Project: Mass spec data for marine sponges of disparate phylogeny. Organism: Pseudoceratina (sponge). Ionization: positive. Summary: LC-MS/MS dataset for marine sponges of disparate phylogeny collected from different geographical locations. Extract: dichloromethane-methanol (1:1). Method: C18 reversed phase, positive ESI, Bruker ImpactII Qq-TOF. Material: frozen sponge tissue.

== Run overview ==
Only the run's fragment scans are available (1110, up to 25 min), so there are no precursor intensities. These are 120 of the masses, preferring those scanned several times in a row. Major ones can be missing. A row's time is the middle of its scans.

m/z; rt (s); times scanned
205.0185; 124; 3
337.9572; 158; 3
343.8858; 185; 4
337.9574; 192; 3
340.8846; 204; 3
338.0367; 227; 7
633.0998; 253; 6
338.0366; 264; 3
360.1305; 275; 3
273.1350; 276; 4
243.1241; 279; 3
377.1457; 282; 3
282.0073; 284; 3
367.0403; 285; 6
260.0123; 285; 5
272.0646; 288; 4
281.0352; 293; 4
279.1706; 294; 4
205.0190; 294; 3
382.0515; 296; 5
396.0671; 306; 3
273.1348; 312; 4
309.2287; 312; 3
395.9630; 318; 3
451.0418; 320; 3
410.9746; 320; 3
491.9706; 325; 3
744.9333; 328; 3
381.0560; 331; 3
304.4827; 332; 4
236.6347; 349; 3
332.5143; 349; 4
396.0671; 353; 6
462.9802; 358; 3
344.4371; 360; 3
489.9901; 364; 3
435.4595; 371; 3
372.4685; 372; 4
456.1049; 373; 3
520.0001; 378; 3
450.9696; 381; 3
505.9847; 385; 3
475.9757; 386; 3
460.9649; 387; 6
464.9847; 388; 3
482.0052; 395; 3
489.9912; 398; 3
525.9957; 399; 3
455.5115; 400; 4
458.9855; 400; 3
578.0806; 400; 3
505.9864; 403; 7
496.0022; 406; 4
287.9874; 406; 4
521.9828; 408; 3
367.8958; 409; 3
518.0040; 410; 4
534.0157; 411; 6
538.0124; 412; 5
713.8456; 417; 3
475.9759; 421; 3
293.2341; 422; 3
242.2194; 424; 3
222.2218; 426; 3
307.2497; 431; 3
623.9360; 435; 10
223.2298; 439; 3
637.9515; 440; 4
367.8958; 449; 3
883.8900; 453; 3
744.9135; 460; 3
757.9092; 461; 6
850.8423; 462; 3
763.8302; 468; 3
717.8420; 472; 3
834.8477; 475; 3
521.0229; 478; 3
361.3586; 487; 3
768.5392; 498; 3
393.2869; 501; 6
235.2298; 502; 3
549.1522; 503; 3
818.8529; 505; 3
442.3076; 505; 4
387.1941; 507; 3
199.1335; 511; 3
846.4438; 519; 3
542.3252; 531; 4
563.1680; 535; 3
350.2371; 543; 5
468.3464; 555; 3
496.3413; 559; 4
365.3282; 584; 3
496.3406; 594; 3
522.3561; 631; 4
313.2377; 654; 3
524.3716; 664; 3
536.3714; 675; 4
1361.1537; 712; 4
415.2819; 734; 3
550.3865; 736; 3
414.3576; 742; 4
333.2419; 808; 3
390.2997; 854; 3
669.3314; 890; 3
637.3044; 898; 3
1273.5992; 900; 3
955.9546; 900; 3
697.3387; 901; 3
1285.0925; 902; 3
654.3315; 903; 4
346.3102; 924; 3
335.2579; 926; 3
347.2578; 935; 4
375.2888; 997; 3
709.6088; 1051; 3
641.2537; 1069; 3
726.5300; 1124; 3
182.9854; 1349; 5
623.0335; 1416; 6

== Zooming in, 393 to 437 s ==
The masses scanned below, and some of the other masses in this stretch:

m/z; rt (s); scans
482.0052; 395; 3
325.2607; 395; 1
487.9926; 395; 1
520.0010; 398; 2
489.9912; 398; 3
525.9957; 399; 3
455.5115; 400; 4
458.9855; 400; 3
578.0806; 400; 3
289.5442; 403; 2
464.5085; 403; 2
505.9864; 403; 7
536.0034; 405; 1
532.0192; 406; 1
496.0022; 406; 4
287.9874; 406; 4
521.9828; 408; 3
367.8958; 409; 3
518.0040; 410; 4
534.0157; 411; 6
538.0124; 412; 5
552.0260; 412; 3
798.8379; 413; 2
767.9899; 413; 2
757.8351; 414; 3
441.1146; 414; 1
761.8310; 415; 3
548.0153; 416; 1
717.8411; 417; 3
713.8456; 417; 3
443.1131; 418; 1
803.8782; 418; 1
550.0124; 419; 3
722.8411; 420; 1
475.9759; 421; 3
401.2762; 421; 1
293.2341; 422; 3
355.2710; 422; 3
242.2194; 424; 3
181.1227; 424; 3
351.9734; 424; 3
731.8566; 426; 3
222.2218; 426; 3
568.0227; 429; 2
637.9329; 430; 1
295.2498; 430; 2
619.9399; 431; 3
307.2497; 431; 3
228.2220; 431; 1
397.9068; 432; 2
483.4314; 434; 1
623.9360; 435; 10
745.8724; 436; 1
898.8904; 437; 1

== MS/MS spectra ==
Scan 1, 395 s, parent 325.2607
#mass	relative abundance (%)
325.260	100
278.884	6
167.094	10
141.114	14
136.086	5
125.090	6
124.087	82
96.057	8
Ion formula probably C17H33N4O2+. (p = 0.50).
Peaks:
- 96.057 = C4H6N3+
- 124.087 = C6H10N3+
- 136.086 = C7H10N3+
- 141.114 = C6H13N4+
- 167.094 = C7H11N4O+
- 325.260 = C17H33N4O2+ precursor

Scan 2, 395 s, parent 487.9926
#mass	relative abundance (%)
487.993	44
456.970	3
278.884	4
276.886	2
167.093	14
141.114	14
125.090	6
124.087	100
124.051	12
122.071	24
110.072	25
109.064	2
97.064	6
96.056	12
Ion C16H20Br2N5O3+, likely [M+H]+ of C16H19Br2N5O3; structure open. (p = 0.98). Class: Phenol ethers.
Candidates for C16H19Br2N5O3 [M+H]+, with the chance of each:
- 17% COc1c(Br)cc(CC(=NO)C(=O)NCCCc2c[nH]c(N)n2)cc1Br (in silico)
- 83% other
Peaks:
- 96.056 = C4H6N3+
- 110.072 = C5H8N3+
- 122.071 = C6H8N3+
- 124.051 = C5H6N3O+
- 124.087 = C6H10N3+
- 141.114 = C6H13N4+
- 167.093 = C7H11N4O+
- 487.993 = C16H20Br2N5O3+ precursor

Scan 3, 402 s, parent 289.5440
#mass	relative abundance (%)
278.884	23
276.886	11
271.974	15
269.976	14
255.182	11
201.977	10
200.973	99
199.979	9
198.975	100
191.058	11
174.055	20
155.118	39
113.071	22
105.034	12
Reads as inorganic or metal-containing ion. (p = 0.80)

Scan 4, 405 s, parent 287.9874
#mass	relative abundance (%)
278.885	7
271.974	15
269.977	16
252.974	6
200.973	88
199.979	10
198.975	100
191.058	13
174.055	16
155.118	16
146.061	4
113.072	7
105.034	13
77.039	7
Precursor loses H2O to 269.977. By mass alone: 77.039 C6H5+.

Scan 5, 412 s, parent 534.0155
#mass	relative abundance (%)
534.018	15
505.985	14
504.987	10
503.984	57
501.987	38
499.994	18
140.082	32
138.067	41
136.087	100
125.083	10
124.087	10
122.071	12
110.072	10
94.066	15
Precursor loses C2H4 to 505.985, CH4O to 501.987. By mass alone: 94.066 C6H8N+.

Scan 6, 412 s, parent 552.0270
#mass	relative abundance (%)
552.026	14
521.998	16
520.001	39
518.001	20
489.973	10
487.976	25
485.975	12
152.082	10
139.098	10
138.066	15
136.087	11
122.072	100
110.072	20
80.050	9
Precursor loses CH4O to 520.001. By mass alone: 80.050 C5H6N+.

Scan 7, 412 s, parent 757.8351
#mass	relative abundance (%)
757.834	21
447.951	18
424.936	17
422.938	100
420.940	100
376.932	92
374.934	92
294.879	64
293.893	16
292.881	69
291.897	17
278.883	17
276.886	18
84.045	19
By mass alone: 84.045 C4H6NO+. Possible markers: 84.045 (glutamate or glutamine fragment).

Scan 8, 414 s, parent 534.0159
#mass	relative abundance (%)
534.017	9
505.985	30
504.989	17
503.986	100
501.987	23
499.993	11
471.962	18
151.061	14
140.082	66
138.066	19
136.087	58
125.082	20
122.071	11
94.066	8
Precursor loses C2H4 to 505.985, CH4O to 501.987. By mass alone: 94.066 C6H8N+.

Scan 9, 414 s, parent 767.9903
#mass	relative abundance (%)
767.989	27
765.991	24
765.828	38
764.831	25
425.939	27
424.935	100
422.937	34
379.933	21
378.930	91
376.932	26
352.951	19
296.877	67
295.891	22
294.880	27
Unknown.

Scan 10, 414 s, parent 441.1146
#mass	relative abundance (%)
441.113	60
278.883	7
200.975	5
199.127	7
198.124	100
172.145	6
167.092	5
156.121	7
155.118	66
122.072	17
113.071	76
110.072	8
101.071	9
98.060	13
Ranked ion formulas (unconfirmed): C18H21N2O11+, score 0.37; C22H22ClN4O2S+, score 0.08. By mass alone: 113.071 C5H9N2O+, 101.071 C4H9N2O+.

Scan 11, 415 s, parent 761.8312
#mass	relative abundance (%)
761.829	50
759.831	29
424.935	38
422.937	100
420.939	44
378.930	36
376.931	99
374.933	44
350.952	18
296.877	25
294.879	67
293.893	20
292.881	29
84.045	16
By mass alone: 84.045 C4H6NO+. Possible markers: 84.045 (glutamate or glutamine fragment).

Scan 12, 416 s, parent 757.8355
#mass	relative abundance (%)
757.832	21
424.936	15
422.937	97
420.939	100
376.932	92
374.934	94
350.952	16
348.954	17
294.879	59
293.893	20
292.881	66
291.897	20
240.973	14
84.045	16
By mass alone: 84.045 C4H6NO+. Possible markers: 84.045 (glutamate or glutamine fragment).

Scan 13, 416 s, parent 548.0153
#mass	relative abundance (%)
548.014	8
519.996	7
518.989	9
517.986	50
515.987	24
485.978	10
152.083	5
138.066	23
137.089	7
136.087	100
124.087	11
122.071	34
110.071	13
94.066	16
Ion C18H24Br2N5O5+, likely [M+H]+ of C18H23Br2N5O5; structure open. A better scan would help confirm this. (p = 0.84).
Peaks:
- 94.066 = C6H8N+
- 110.071 = C5H8N3+
- 122.071 = C6H8N3+
- 124.087 = C6H10N3+
- 136.087 = C7H10N3+
- 138.066 = C6H8N3O+
- 152.083 = C7H10N3O+
- 485.978 = C16H18Br2N5O3+ loss of C2H6O2
- 515.987 = C17H20Br2N5O4+ loss of CH4O
- 548.014 = C18H24Br2N5O5+ precursor

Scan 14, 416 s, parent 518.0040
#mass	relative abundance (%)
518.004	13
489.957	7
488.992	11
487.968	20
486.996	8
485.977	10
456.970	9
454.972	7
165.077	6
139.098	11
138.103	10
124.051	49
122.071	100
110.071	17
Ion formula probably C17H22Br2N5O4+. (p = 0.59).
Peaks:
- 110.071 = C5H8N3+
- 122.071 = C6H8N3+
- 124.051 = C5H6N3O+
- 138.103 = C7H12N3+
- 139.098 = C6H11N4+
- 165.077 = C7H9N4O+
- 454.972 = C16H17Br2N4O2+ loss of CH5NO2
- 485.977 = C16H18Br2N5O3+ loss of CH4O
- 518.004 = C17H22Br2N5O4+ precursor

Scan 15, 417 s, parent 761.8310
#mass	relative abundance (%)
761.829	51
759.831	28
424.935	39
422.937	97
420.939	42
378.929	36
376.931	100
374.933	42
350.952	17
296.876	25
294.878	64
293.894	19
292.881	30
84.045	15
By mass alone: 84.045 C4H6NO+.

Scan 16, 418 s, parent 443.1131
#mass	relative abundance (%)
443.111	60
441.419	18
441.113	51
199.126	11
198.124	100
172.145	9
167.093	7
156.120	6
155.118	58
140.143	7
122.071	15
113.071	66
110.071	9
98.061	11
By mass alone: 140.143 C9H18N+, 113.071 C5H9N2O+.

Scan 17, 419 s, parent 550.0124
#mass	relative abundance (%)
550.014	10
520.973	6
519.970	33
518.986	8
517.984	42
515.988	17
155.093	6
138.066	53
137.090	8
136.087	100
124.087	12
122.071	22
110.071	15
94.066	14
Precursor loses CH4O to 517.984. By mass alone: 94.066 C6H8N+.

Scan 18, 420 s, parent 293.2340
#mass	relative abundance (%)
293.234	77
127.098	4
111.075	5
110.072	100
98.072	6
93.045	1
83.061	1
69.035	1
Ion C16H29N4O+, likely [M+H]+ of C16H28N4O; structure open. (p = 0.86).
Peaks:
- 98.072 = C4H8N3+
- 110.072 = C5H8N3+
- 293.234 = C16H29N4O+ precursor

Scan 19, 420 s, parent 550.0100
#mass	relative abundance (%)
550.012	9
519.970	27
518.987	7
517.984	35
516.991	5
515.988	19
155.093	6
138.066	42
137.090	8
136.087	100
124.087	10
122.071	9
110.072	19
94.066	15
Precursor loses CH4O to 517.984. By mass alone: 94.066 C6H8N+.

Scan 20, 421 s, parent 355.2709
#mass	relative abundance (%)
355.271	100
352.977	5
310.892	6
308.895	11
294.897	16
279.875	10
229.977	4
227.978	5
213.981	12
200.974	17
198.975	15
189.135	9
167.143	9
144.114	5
Ion formula probably C18H35N4O3+. A better scan would help confirm this.

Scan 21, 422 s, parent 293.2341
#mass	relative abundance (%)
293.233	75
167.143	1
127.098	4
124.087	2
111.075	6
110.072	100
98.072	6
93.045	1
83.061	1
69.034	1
Ion C16H29N4O+, likely [M+H]+ of C16H28N4O; structure open. (p = 0.86).
Peaks:
- 98.072 = C4H8N3+
- 110.072 = C5H8N3+
- 127.098 = C5H11N4+
- 293.233 = C16H29N4O+ precursor

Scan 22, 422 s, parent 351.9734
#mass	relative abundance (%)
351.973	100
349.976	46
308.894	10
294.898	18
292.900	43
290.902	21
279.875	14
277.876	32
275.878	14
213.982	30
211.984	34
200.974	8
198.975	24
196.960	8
Reads as inorganic or metal-containing ion. (p = 0.80)

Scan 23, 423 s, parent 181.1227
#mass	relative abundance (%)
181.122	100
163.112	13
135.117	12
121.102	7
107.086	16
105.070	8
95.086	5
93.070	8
Tentative: Dihydroactinidiolide (C11H16O2, [M+H]+), CC1(C)CCCC2(C)OC(=O)C=C12, or a close isomer. Compound class: Benzofurans.
Peaks:
- 93.070 = C7H9+ loss of C4H8O2
- 95.086 = C7H11+ loss of C4H6O2
- 105.070 = C8H9+ loss of C3H8O2
- 107.086 = C8H11+ loss of C3H6O2
- 121.102 = C9H13+ loss of C2H4O2
- 135.117 = C10H15+ loss of CH2O2
- 163.112 = C11H15O+ loss of H2O
- 181.122 = C11H17O2+ precursor

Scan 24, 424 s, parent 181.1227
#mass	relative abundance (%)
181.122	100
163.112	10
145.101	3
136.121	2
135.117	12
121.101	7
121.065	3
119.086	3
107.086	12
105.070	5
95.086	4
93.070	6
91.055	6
Tentative: Dihydroactinidiolide (C11H16O2, [M+H]+), C1CCC2(C)OC(=O)C=C2C1(C)C, or a close isomer.
Peaks:
- 91.055 = C7H7+ loss of C4H10O2
- 93.070 = C7H9+ loss of C4H8O2
- 95.086 = C7H11+ loss of C4H6O2
- 105.070 = C8H9+ loss of C3H8O2
- 107.086 = C8H11+ loss of C3H6O2
- 119.086 = C9H11+ loss of C2H6O2
- 121.065 = C8H9O+ loss of C3H8O
- 121.101 = C9H13+ loss of C2H4O2
- 135.117 = C10H15+ loss of CH2O2
- 145.101 = C11H13+ loss of 2 H2O
- 163.112 = C11H15O+ loss of H2O
- 181.122 = C11H17O2+ precursor

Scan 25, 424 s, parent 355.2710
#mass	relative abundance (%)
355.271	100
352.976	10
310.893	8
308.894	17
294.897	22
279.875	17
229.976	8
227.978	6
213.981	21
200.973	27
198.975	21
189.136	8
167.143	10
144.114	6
Composition C18H35N4O3+; not identified further. A better scan would help confirm this.

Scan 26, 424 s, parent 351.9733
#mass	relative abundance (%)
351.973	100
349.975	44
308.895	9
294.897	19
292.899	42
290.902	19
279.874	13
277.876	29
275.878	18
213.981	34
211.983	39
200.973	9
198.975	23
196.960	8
Reads as inorganic or metal-containing ion. (p = 0.80)

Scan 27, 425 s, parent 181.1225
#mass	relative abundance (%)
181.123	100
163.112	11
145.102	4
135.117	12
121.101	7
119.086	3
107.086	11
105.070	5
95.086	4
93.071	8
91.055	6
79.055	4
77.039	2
Level 3: C11H16O2 | [M+H]+ | Dihydroactinidiolide or isomer | CC1(C)CCCC2(C)OC(=O)C=C12.
Peaks:
- 79.055 = C6H7+
- 91.055 = C7H7+ loss of C4H10O2
- 93.071 = C7H9+ loss of C4H8O2
- 95.086 = C7H11+ loss of C4H6O2
- 105.070 = C8H9+ loss of C3H8O2
- 107.086 = C8H11+ loss of C3H6O2
- 119.086 = C9H11+ loss of C2H6O2
- 121.101 = C9H13+ loss of C2H4O2
- 135.117 = C10H15+ loss of CH2O2
- 145.102 = C11H13+ loss of 2 H2O
- 163.112 = C11H15O+ loss of H2O
- 181.123 = C11H17O2+ precursor

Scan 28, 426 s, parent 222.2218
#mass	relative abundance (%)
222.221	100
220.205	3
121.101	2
Composition C15H28N+; not identified further.

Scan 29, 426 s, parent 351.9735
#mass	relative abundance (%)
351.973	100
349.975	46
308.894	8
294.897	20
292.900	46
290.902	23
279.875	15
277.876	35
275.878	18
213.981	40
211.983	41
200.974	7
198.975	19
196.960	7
Reads as inorganic or metal-containing ion. (p = 0.80)

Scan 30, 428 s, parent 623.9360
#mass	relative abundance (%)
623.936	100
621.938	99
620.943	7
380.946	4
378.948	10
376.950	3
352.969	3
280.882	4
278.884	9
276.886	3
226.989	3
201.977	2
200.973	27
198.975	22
Reads as inorganic or metal-containing ion. (p = 0.80)

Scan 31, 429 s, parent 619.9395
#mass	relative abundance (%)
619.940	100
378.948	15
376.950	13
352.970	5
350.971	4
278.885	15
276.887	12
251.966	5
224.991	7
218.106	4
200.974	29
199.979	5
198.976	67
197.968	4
Ion C21H25Br3N3O4+, likely [M+H]+ of C21H24Br3N3O4; structure open. (p = 0.97). Class: Phenol ethers.
Candidates for C21H24Br3N3O4 [M+H]+, with the chance of each:
- 47% COc1ccc(CC(=NO)C(=O)NCCc2cc(Br)c(OCCCN)c(Br)c2)cc1Br
- 18% COc1ccc(CC(=NO)C(=O)NCCCOc2c(Br)cc(CCN)cc2Br)cc1Br
- 35% other
Peaks:
- 198.976 = C8H8BrO+
- 224.991 = C10H10BrO+
- 251.966 = C10H7BrNO2+
- 350.971 = C11H17Br2N2O+
- 376.950 = C12H15Br2N2O2+
- 619.940 = C21H25Br3N3O4+ precursor

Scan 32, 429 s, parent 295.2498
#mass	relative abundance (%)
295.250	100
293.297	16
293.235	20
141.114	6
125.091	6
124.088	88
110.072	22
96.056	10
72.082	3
Ion C16H31N4O+, likely [M+H]+ of C16H30N4O; structure open. A better scan would help confirm this. (p = 0.78).
Peaks:
- 96.056 = C4H6N3+
- 110.072 = C5H8N3+
- 124.088 = C6H10N3+
- 141.114 = C6H13N4+
- 295.250 = C16H31N4O+ precursor

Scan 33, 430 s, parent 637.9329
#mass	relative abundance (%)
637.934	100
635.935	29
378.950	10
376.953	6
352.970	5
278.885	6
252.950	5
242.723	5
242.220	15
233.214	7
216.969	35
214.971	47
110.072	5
Reads as inorganic or metal-containing ion. (p = 0.80)

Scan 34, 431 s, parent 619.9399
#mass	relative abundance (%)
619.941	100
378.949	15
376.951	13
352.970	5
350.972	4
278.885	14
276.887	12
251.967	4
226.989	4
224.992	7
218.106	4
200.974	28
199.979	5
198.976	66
Ion C21H25Br3N3O4+, likely [M+H]+ of C21H24Br3N3O4; structure open. (p = 0.97). Class: Phenol ethers.
Candidates for C21H24Br3N3O4 [M+H]+, with the chance of each:
- 47% COc1ccc(CC(=NO)C(=O)NCCc2cc(Br)c(OCCCN)c(Br)c2)cc1Br
- 18% COc1ccc(CC(=NO)C(=O)NCCCOc2c(Br)cc(CCN)cc2Br)cc1Br
- 35% other
Peaks:
- 198.976 = C8H8BrO+
- 224.992 = C10H10BrO+
- 251.967 = C10H7BrNO2+
- 350.972 = C11H17Br2N2O+
- 619.941 = C21H25Br3N3O4+ precursor

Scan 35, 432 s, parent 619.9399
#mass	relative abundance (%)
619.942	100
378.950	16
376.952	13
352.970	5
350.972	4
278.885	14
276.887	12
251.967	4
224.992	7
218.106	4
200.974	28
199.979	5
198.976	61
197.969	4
Ion C21H25Br3N3O4+, likely [M+H]+ of C21H24Br3N3O4; structure open. (p = 0.97). Class: Phenol ethers.
Candidates for C21H24Br3N3O4 [M+H]+, with the chance of each:
- 47% COc1ccc(CC(=NO)C(=O)NCCc2cc(Br)c(OCCCN)c(Br)c2)cc1Br
- 18% COc1ccc(CC(=NO)C(=O)NCCCOc2c(Br)cc(CCN)cc2Br)cc1Br
- 35% other
Peaks:
- 198.976 = C8H8BrO+
- 224.992 = C10H10BrO+
- 251.967 = C10H7BrNO2+
- 350.972 = C11H17Br2N2O+
- 619.942 = C21H25Br3N3O4+ precursor

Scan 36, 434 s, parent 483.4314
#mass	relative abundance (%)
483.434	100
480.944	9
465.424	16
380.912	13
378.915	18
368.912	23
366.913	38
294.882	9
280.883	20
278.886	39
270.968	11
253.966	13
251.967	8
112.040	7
Precursor loses H2O to 465.424. By mass alone: 112.040 C5H6NO2+.

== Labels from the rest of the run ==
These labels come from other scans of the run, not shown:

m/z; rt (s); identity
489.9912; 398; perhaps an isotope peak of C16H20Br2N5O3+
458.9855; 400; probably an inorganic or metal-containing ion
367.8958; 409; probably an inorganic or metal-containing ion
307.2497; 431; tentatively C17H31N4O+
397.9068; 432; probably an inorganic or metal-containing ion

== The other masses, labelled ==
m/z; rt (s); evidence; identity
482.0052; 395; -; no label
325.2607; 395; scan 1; tentatively C17H33N4O2+
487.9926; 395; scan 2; probably C16H19Br2N5O3 [M+H]+
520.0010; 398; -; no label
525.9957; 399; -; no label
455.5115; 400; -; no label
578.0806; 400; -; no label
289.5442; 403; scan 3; probably an inorganic or metal-containing ion
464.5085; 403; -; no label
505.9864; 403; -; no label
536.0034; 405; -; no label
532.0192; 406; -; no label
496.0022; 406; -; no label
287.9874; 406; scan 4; no label
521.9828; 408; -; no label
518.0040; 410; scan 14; tentatively C17H22Br2N5O4+
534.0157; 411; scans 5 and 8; no label
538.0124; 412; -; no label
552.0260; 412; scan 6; no label
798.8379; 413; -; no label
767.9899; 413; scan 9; no label
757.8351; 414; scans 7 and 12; no label
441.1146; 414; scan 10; no label
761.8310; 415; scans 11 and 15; no label
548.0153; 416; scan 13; probably C18H23Br2N5O5 [M+H]+
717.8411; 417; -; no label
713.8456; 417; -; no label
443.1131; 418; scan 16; no label
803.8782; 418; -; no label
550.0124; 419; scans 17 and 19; no label
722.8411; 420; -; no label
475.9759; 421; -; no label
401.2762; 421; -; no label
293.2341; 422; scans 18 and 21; probably C16H28N4O [M+H]+
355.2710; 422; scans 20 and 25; tentatively C18H35N4O3+
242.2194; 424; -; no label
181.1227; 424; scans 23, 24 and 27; tentatively Dihydroactinidiolide or an isomer, C11H16O2 [M+H]+
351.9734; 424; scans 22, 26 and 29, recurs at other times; probably an inorganic or metal-containing ion (perhaps background, or a peak's tail)
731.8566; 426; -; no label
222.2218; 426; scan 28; probably C15H28N+
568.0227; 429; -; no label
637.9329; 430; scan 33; probably an inorganic or metal-containing ion
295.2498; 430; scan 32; probably C16H30N4O [M+H]+
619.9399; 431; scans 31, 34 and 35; probably C21H24Br3N3O4 [M+H]+
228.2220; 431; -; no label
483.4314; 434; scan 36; no label
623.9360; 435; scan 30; probably an inorganic or metal-containing ion
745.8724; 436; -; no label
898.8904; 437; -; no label